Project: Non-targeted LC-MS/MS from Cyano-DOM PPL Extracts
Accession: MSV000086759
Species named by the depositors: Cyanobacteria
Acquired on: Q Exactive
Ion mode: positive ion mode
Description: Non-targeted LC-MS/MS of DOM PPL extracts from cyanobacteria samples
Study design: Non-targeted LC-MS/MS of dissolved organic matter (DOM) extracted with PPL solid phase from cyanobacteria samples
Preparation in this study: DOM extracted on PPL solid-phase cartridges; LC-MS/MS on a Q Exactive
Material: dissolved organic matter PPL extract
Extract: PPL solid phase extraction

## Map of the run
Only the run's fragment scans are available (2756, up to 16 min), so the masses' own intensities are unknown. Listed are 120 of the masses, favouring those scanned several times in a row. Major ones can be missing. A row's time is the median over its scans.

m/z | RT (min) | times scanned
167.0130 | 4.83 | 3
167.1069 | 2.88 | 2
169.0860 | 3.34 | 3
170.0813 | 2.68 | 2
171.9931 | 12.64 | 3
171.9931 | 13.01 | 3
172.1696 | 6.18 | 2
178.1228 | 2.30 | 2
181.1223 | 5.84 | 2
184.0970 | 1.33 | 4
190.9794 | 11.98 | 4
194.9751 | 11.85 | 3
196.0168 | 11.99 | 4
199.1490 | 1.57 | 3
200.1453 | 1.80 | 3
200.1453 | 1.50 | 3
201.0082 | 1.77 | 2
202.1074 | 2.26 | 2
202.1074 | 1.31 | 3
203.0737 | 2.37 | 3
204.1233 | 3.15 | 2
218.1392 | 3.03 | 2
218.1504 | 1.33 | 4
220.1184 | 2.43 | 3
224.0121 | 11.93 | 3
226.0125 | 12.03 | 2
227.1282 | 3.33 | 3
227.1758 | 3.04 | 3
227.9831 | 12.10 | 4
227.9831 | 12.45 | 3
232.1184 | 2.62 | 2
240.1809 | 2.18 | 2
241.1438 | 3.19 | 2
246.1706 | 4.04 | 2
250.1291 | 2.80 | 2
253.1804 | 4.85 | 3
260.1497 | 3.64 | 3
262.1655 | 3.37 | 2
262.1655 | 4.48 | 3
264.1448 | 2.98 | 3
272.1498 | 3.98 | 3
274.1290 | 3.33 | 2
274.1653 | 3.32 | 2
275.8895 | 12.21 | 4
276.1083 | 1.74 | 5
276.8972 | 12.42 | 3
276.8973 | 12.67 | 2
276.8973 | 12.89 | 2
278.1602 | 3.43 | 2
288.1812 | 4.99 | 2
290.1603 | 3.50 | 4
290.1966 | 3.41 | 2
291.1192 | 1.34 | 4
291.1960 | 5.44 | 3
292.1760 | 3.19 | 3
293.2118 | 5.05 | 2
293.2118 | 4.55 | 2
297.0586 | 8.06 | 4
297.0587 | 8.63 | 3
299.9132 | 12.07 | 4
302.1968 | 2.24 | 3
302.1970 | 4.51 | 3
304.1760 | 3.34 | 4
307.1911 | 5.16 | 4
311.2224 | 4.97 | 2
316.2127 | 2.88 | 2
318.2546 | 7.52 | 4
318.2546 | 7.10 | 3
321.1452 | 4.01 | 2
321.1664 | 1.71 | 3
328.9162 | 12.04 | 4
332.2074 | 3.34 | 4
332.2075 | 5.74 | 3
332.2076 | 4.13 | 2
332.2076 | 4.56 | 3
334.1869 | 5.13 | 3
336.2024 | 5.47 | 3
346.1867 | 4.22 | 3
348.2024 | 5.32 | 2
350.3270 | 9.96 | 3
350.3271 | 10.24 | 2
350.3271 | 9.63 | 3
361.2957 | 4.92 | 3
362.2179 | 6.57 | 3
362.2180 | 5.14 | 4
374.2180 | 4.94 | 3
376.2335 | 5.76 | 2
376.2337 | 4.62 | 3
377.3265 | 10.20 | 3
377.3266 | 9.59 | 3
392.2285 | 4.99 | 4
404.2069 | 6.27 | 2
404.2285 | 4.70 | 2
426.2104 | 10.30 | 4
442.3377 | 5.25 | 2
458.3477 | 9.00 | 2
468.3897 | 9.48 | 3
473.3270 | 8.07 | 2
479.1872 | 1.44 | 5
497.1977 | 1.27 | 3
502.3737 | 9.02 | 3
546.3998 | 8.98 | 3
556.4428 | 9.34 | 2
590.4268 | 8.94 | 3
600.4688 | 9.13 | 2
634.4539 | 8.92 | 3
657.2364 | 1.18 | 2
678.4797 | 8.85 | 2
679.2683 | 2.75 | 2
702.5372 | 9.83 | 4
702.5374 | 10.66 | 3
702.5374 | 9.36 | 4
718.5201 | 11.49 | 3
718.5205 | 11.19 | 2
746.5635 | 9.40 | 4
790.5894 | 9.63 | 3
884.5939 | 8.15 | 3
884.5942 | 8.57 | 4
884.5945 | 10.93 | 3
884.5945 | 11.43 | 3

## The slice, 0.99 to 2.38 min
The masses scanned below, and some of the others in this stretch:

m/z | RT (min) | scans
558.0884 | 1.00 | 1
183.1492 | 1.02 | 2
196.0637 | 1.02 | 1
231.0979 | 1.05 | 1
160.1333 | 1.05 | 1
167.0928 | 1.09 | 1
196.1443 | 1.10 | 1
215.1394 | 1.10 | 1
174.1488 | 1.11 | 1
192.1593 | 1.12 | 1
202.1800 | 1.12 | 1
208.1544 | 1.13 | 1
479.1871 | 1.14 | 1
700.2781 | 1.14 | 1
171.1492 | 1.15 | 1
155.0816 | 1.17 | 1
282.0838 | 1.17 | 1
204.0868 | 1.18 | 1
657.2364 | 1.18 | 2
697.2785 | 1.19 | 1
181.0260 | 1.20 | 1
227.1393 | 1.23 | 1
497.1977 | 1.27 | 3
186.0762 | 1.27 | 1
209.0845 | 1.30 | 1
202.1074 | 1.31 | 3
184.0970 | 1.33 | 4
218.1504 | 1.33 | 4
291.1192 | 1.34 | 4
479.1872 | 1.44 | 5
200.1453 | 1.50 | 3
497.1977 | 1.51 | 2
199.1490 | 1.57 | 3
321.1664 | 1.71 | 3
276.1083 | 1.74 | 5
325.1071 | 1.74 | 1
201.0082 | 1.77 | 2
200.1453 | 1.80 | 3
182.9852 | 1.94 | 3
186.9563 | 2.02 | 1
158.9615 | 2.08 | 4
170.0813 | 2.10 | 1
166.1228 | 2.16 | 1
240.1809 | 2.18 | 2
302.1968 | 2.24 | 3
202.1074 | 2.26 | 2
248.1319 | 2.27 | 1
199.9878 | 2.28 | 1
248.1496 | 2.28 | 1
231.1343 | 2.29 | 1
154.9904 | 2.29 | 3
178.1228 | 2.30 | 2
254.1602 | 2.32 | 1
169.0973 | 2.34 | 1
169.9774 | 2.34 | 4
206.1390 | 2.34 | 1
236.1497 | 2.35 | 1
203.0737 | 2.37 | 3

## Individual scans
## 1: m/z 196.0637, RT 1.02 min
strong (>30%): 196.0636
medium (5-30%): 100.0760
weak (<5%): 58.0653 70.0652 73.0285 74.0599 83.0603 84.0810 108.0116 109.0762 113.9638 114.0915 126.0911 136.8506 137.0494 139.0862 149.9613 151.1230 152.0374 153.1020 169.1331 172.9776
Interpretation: C6H14NO4S+; most likely C6H13NO4S as [M+H]+. No structure assigned. (p = 0.95).
Candidates for C6H13NO4S [M+H]+, with the chance of each: 43% MES, O=S(=O)(O)CCN1CCOCC1; 57% something else
Peak formulas, by exact mass: 58.0653: C3H8N+; 70.0652: C4H8N+; 73.0285: C3H5O2+; 74.0599: C3H8NO+; 84.0810: C5H10N+; 100.0760: C5H10NO+ (loss of CH4O3S); 108.0116: C2H6NO2S+ (loss of C4H8O2); 114.0915: C6H12NO+ (loss of H2O3S); 152.0374: C4H10NO3S+ (loss of C2H4O); 196.0636: precursor

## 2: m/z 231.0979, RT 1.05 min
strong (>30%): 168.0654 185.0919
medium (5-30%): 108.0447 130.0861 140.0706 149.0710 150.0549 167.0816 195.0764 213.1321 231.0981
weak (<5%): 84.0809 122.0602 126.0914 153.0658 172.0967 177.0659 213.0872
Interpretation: C9H15N2O5+; most likely C9H14N2O5 as [M+H]+. No structure assigned. (p = 0.75). Likely class: Carboxylic acids and derivatives.
Peak formulas, by exact mass: 84.0809: C5H10N+; 108.0447: C6H6NO+; 130.0861: C6H12NO2+; 140.0706: C7H10NO2+ (loss of C2H5NO3); 149.0710: C8H9N2O+; 150.0549: C8H8NO2+; 167.0816: C8H11N2O2+ (loss of CH2O2 + H2O); 168.0654: C8H10NO3+ (loss of CH5NO2); 177.0659: C9H9N2O2+ (loss of 3 H2O); 185.0919: C8H13N2O3+ (loss of CH2O2); 195.0764: C9H11N2O3+ (loss of 2 H2O); 231.0981: precursor

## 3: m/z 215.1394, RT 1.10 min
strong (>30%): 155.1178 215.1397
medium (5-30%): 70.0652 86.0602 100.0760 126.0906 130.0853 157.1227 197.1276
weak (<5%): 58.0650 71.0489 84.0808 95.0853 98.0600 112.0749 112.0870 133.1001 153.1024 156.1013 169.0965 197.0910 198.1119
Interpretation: C10H19N2O3+; most likely C10H18N2O3 as [M+H]+. No structure assigned. (p = 0.88).
Candidates for C10H18N2O3 [M+H]+, with the chance of each: 12% H-Pro-Val-OH, CC(C)C(NC(=O)C1CCCN1)C(=O)O; 88% something else
Peak formulas, by exact mass: 58.0650: C3H8N+; 70.0652: C4H8N+; 71.0489: C4H7O+; 84.0808: C5H10N+; 86.0602: C4H8NO+; 95.0853: C7H11+; 98.0600: C5H8NO+; 100.0760: C5H10NO+; 112.0749: C6H10NO+; 126.0906: C7H12NO+ (loss of C3H7NO2); 153.1024: C8H13N2O+ (loss of C2H6O2); 155.1178: C8H15N2O+ (loss of C2H4O2); 156.1013: C8H14NO2+ (loss of C2H5NO); 169.0965: C8H13N2O2+ (loss of C2H6O); 197.1276: C10H17N2O2+ (loss of H2O); 198.1119: C10H16NO3+ (loss of NH3); 215.1397: precursor

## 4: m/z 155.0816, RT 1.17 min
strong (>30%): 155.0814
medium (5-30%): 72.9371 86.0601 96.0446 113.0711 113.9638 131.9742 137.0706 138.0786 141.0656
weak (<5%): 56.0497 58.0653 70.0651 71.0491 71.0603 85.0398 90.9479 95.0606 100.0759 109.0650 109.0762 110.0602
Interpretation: C7H11N2O2+; most likely C7H10N2O2 as [M+H]+. No structure assigned. (p = 0.76).
Peak formulas, by exact mass: 56.0497: C3H6N+ (loss of C4H5NO2); 70.0651: C4H8N+ (loss of C3H3NO2); 71.0491: C4H7O+ (loss of C3H4N2O); 71.0603: C3H7N2+ (loss of C4H4O2); 86.0601: C4H8NO+ (loss of C3H3NO); 96.0446: C5H6NO+ (loss of C2H5NO); 113.0711: C5H9N2O+ (loss of C2H2O); 137.0706: C7H9N2O+ (loss of H2O); 138.0786: C7H10N2O+•; 141.0656: C6H9N2O2+ (loss of CH2); 155.0814: precursor

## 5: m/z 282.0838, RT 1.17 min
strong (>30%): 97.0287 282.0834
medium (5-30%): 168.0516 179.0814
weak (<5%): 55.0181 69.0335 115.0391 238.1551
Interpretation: C10H12N5O5+; most likely C10H11N5O5 as [M+H]+. No structure assigned. (p = 0.89).
Candidates, with the chance of each: 17% Nc1nc2c(nc3n2C2OC(CO3)C(O)C2O)c(=O)[nH]1 as [M+H]+; 14% 8-hydroxyguanosine, Nc1nc2c([nH]c(=O)n2C2OC(CO)C(O)C2O)c(=O)[nH]1 as [M+H-H2O]+; 69% something else
Peak formulas, by exact mass: 97.0287: C5H5O2+; 115.0391: C5H7O3+; 168.0516: C5H6N5O2+; 179.0814: C9H11N2O2+; 282.0834: precursor

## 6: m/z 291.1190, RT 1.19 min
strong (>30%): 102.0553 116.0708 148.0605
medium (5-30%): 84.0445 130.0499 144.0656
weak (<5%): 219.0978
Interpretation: Composition C11H19N2O7+; not identified further. (p = 1.00). Likely class: Carboxylic acids and derivatives.
Peak formulas, by exact mass: 84.0445: C4H6NO+; 102.0553: C4H8NO2+; 116.0708: C5H10NO2+; 130.0499: C5H8NO3+; 144.0656: C6H10NO3+; 148.0605: C5H10NO4+

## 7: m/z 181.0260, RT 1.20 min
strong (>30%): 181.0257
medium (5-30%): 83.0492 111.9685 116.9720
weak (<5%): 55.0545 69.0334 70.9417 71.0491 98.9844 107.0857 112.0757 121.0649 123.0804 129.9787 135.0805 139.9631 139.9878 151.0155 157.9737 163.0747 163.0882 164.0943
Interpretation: Reads as inorganic or metal-containing ion. A better scan would help confirm this. (p = 0.78)

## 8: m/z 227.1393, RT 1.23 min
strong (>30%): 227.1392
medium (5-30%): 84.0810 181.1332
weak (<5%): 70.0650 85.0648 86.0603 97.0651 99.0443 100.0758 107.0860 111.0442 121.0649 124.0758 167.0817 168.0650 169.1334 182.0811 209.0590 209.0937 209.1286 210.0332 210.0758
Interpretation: Composition C11H19N2O3+; not identified further. (p = 0.98).
Peak formulas, by exact mass: 70.0650: C4H8N+; 84.0810: C5H10N+; 85.0648: C5H9O+; 86.0603: C4H8NO+; 97.0651: C6H9O+; 99.0443: C5H7O2+; 100.0758: C5H10NO+; 107.0860: C8H11+; 111.0442: C6H7O2+; 121.0649: C8H9O+; 124.0758: C7H10NO+; 167.0817: C8H11N2O2+ (loss of C3H8O); 168.0650: C8H10NO3+ (loss of C3H9N); 169.1334: C9H17N2O+ (loss of C2H2O2); 181.1332: C10H17N2O+ (loss of CH2O2); 182.0811: C9H12NO3+ (loss of C2H7N); 209.1286: C11H17N2O2+ (loss of H2O); 227.1392: precursor

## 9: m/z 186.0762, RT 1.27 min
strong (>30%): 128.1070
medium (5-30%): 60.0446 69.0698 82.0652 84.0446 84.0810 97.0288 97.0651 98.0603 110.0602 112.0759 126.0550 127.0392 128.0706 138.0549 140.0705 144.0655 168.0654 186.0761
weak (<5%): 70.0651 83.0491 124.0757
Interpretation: Composition C8H12NO4+; not identified further. (p = 0.99).
Peak formulas, by exact mass: 60.0446: C2H6NO+; 69.0698: C5H9+; 82.0652: C5H8N+; 83.0491: C5H7O+; 84.0446: C4H6NO+; 84.0810: C5H10N+; 97.0288: C5H5O2+ (loss of C3H7NO2); 97.0651: C6H9O+ (loss of C2H3NO3); 98.0603: C5H8NO+ (loss of C3H4O3); 110.0602: C6H8NO+ (loss of C2H4O3); 112.0759: C6H10NO+ (loss of C2H2O3); 124.0757: C7H10NO+ (loss of CH2O3); 126.0550: C6H8NO2+ (loss of C2H4O2); 127.0392: C6H7O3+ (loss of C2H5NO); 128.0706: C6H10NO2+ (loss of C2H2O2); 138.0549: C7H8NO2+ (loss of CH4O2); 140.0705: C7H10NO2+ (loss of CH2O2); 144.0655: C6H10NO3+ (loss of C2H2O); 168.0654: C8H10NO3+ (loss of H2O); 186.0761: precursor

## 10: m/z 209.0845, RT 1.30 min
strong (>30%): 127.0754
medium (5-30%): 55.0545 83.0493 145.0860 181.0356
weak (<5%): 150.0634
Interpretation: Candidate ion formulas, none certain: C8H17O4S+, score 0.74. The first would be C8H16O4S as [M+H]+. Assuming C8H17O4S+: fragments: 145.0860 C7H13O3+, 127.0754 C7H11O2+, 83.0493 C5H7O+, 55.0545 C4H7+. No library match.

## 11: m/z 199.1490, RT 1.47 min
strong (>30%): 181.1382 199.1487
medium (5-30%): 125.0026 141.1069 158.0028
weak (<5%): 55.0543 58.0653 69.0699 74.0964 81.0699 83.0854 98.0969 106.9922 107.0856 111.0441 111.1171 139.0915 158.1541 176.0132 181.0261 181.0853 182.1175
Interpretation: Neutral losses: H2O to 181.1382. Small ions: 69.0699 C5H9+. No confident formula. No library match.

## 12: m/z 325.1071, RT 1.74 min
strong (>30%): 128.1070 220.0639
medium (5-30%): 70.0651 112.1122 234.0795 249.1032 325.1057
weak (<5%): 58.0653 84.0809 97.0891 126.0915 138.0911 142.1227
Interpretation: Small ions: 112.1122 C7H14N+, 70.0651 C4H8N+. Often a marker: 70.0651 (proline immonium); isomers are possible. Candidate ion formulas, none certain: C11H21N2O7S+, score 0.08. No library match.

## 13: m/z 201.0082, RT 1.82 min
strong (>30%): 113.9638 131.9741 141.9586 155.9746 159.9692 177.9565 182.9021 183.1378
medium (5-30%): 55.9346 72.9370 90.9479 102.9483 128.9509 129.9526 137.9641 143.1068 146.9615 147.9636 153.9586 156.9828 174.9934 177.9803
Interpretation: Reads as inorganic or metal-containing ion. (p = 0.80)

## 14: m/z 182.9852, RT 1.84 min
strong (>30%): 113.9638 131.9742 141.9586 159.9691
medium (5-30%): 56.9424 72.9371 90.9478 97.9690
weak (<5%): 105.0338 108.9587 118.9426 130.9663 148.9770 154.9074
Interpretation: Reads as inorganic or metal-containing ion. (p = 0.80)

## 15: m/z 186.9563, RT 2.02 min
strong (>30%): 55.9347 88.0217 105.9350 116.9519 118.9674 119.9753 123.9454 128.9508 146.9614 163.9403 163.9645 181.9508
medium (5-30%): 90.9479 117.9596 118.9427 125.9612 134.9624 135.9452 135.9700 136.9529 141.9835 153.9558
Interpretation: Reads as inorganic or metal-containing ion. (p = 0.80)

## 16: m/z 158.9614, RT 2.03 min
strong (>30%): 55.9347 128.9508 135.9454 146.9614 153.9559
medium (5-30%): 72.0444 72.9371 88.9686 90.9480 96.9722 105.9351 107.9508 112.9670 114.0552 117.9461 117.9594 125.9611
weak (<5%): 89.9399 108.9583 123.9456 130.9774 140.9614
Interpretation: Reads as salt cluster ion. (p = 0.80)

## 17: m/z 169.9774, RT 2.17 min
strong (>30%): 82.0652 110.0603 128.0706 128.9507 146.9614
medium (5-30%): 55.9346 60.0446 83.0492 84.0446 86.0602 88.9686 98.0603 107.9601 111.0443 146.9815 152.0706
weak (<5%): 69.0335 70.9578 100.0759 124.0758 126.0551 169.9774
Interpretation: Likely iron adduct ion: FeC4H6N2O2+. (p = 0.73)

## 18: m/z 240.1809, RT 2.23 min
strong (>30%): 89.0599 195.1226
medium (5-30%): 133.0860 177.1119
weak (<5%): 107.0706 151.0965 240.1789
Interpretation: [M+NH4]+ of C10H22O5, probably 3,6,9,12-Tetraoxatetradecan-1-ol, CCOCCOCCOCCOCCO. (p = 0.73). Likely class: Organooxygen compounds.
Candidates for C10H22O5 [M+NH4]+, with the chance of each: 73% 3,6,9,12-Tetraoxatetradecan-1-ol, CCOCCOCCOCCOCCO; 27% something else
Peak formulas, by exact mass: 89.0599: C4H9O2+; 107.0706: C4H11O3+ from *OCCOCCO; 177.1119: C8H17O4+; 195.1226: C8H19O5+ (loss of C2H7N); 240.1789: precursor

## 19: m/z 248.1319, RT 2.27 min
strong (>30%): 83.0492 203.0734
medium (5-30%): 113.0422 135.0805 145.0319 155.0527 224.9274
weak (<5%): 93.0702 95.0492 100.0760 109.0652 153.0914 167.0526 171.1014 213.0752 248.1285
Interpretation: Tentative composition C11H22NO3S+. (p = 0.80).
Peak formulas, by exact mass: 83.0492: C5H7O+; 95.0492: C6H7O+; 109.0652: C7H9O+; 113.0422: C6H9S+; 135.0805: C9H11O+; 145.0319: C6H9O2S+; 155.0527: C8H11OS+; 203.0734: C9H15O3S+ (loss of C2H7N)

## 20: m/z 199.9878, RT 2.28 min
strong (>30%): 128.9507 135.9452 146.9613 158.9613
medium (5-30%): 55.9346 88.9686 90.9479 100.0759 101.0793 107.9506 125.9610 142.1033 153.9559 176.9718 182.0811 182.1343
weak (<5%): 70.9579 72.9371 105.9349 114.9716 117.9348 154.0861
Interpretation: Reads as inorganic or metal-containing ion. (p = 0.80)

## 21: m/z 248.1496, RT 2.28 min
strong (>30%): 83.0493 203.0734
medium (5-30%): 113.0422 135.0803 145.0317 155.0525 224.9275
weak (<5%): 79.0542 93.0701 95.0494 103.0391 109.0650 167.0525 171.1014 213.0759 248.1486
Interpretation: Tentative composition C11H22NO5+. Much of the strong signal is not assigned to this ion.

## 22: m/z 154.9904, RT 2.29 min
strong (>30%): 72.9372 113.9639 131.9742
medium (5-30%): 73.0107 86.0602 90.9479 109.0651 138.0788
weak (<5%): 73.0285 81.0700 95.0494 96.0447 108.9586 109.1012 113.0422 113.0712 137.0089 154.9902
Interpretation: Reads as inorganic or metal-containing ion. (p = 0.80)

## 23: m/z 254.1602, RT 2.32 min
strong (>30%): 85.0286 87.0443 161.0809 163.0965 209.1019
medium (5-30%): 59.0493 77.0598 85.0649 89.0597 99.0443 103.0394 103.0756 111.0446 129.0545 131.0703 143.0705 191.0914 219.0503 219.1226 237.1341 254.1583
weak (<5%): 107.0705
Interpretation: Composition C10H24NO6+; not identified further. (p = 0.99).
Peak formulas, by exact mass: 59.0493: C3H7O+; 77.0598: C3H9O2+; 85.0286: C4H5O2+; 85.0649: C5H9O+; 87.0443: C4H7O2+; 89.0597: C4H9O2+; 99.0443: C5H7O2+; 103.0394: C4H7O3+; 103.0756: C5H11O2+; 107.0705: C4H11O3+; 111.0446: C6H7O2+; 129.0545: C6H9O3+; 131.0703: C6H11O3+; 143.0705: C7H11O3+; 161.0809: C7H13O4+; 163.0965: C7H15O4+ (loss of C3H9NO2); 191.0914: C8H15O5+; 209.1019: C8H17O6+ (loss of C2H7N); 219.1226: C10H19O5+ (loss of H2O + NH3); 237.1341: C10H21O6+ (loss of NH3); 254.1583: precursor

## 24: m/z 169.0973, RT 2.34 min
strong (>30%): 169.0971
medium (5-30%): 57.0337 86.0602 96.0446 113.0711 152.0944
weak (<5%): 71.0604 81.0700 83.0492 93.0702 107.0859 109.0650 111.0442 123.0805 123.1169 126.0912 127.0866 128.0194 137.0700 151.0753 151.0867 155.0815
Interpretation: C8H13N2O2+; most likely C8H12N2O2 as [M+H]+. No structure assigned. (p = 0.87).
Peak formulas, by exact mass: 57.0337: C3H5O+; 71.0604: C3H7N2+ (loss of C5H6O2); 81.0700: C6H9+ (loss of C2H4N2O2); 86.0602: C4H8NO+ (loss of C4H5NO); 93.0702: C7H9+ (loss of CH4N2O2); 96.0446: C5H6NO+ (loss of C3H7NO); 109.0650: C7H9O+ (loss of CH4N2O); 111.0442: C6H7O2+ (loss of C2H6N2); 113.0711: C5H9N2O+ (loss of C3H4O); 151.0867: C8H11N2O+ (loss of H2O); 152.0944: C8H12N2O+•; 155.0815: C7H11N2O2+ (loss of CH2); 169.0971: precursor

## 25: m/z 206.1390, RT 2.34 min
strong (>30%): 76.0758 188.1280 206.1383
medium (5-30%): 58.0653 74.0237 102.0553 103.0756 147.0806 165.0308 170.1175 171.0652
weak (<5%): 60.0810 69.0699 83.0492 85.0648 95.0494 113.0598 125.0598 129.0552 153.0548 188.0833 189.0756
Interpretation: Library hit: Dexpanthenol; C9H19NO4; [M+H]+; CC(C)(CO)C(O)C(=O)NCCCO. A positional isomer or stereoisomer could give the same spectrum. (Fatty Acyls).
Peak formulas, by exact mass: 58.0653: C3H8N+; 69.0699: C5H9+; 74.0237: C2H4NO2+; 76.0758: C3H10NO+; 83.0492: C5H7O+; 85.0648: C5H9O+; 95.0494: C6H7O+; 102.0553: C4H8NO2+ from *C(=O)NCCCO; 103.0756: C5H11O2+ from *C(O)C(C)(C)CO; 113.0598: C6H9O2+; 170.1175: C9H16NO2+ (loss of 2 H2O); 188.1280: C9H18NO3+ (loss of H2O); 206.1383: precursor

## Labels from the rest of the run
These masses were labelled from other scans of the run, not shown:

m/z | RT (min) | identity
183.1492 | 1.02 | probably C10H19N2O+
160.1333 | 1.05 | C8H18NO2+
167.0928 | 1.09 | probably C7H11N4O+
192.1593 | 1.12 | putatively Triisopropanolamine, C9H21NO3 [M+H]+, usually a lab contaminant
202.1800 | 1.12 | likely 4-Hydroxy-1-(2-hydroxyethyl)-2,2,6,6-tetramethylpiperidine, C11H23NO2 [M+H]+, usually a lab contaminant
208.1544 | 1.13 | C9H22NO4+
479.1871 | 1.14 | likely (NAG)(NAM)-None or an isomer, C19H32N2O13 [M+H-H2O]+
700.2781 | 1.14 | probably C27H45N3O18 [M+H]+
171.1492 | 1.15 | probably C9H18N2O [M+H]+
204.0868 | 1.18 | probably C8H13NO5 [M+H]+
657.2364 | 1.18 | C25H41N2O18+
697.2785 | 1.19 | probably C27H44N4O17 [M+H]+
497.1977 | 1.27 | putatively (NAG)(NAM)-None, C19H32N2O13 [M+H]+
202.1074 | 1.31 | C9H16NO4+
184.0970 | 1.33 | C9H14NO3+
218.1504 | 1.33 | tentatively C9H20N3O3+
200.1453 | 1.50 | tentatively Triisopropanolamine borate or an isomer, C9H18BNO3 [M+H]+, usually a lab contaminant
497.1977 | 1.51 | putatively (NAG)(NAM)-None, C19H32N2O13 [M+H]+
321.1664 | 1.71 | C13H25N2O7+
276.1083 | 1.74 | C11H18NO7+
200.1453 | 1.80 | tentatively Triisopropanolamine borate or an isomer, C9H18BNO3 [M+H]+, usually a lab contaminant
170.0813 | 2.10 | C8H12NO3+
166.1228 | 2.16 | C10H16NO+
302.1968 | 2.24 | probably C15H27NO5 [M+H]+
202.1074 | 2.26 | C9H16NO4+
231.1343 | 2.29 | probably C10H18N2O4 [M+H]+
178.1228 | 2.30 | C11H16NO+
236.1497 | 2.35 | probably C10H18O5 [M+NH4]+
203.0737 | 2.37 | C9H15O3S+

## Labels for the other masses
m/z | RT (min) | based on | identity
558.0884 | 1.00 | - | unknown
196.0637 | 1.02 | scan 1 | probably C6H13NO4S [M+H]+
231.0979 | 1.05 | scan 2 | probably C9H14N2O5 [M+H]+
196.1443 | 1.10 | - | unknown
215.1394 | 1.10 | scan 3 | probably C10H18N2O3 [M+H]+
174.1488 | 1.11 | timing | probably [M+H-H2O]+ of the molecule that gives 192.1593 (putatively Triisopropanolamine), usually a lab contaminant
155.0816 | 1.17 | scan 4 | probably C7H10N2O2 [M+H]+
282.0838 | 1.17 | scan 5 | probably C10H11N5O5 [M+H]+
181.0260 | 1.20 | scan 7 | probably an inorganic or metal-containing ion
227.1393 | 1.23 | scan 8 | C11H19N2O3+
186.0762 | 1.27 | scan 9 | C8H12NO4+
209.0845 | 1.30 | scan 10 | unknown
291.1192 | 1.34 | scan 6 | C11H19N2O7+
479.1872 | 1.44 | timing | probably [M+H-H2O]+ of the molecule that gives 497.1977 (putatively (NAG)(NAM)-None)
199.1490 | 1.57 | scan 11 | unknown
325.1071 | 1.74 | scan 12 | unknown
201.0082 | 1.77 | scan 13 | probably an inorganic or metal-containing ion
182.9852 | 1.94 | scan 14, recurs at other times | probably an inorganic or metal-containing ion (perhaps background, or a peak's tail)
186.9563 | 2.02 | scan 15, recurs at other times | probably an inorganic or metal-containing ion (perhaps background, or a peak's tail)
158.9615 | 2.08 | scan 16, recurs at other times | probably a salt cluster ion (perhaps background, or a peak's tail)
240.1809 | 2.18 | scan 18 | likely 3,6,9,12-Tetraoxatetradecan-1-ol, C10H22O5 [M+NH4]+, usually a lab contaminant
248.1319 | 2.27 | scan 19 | tentatively C11H22NO3S+
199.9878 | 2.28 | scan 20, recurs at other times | probably an inorganic or metal-containing ion (perhaps background, or a peak's tail)
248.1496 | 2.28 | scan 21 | tentatively C11H22NO5+ (the spectrum may be mixed)
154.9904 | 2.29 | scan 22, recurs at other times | probably an inorganic or metal-containing ion (perhaps background, or a peak's tail)
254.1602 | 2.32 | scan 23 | C10H24NO6+
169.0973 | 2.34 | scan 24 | probably C8H12N2O2 [M+H]+
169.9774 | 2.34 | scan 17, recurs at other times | probably an iron adduct ion (perhaps background, or a peak's tail)
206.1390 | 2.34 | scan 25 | putatively Dexpanthenol, C9H19NO4 [M+H]+

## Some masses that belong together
- At 1.12 min, 2 masses probably come from one molecule, putatively Triisopropanolamine (C9H21NO3), usually a lab contaminant: 192.1593 [M+H]+ and 174.1488 [M+H-H2O]+.
- At 1.51 min, 2 masses probably come from one molecule, putatively (NAG)(NAM)-None (C19H32N2O13): 497.1977 [M+H]+ and 479.1872 [M+H-H2O]+.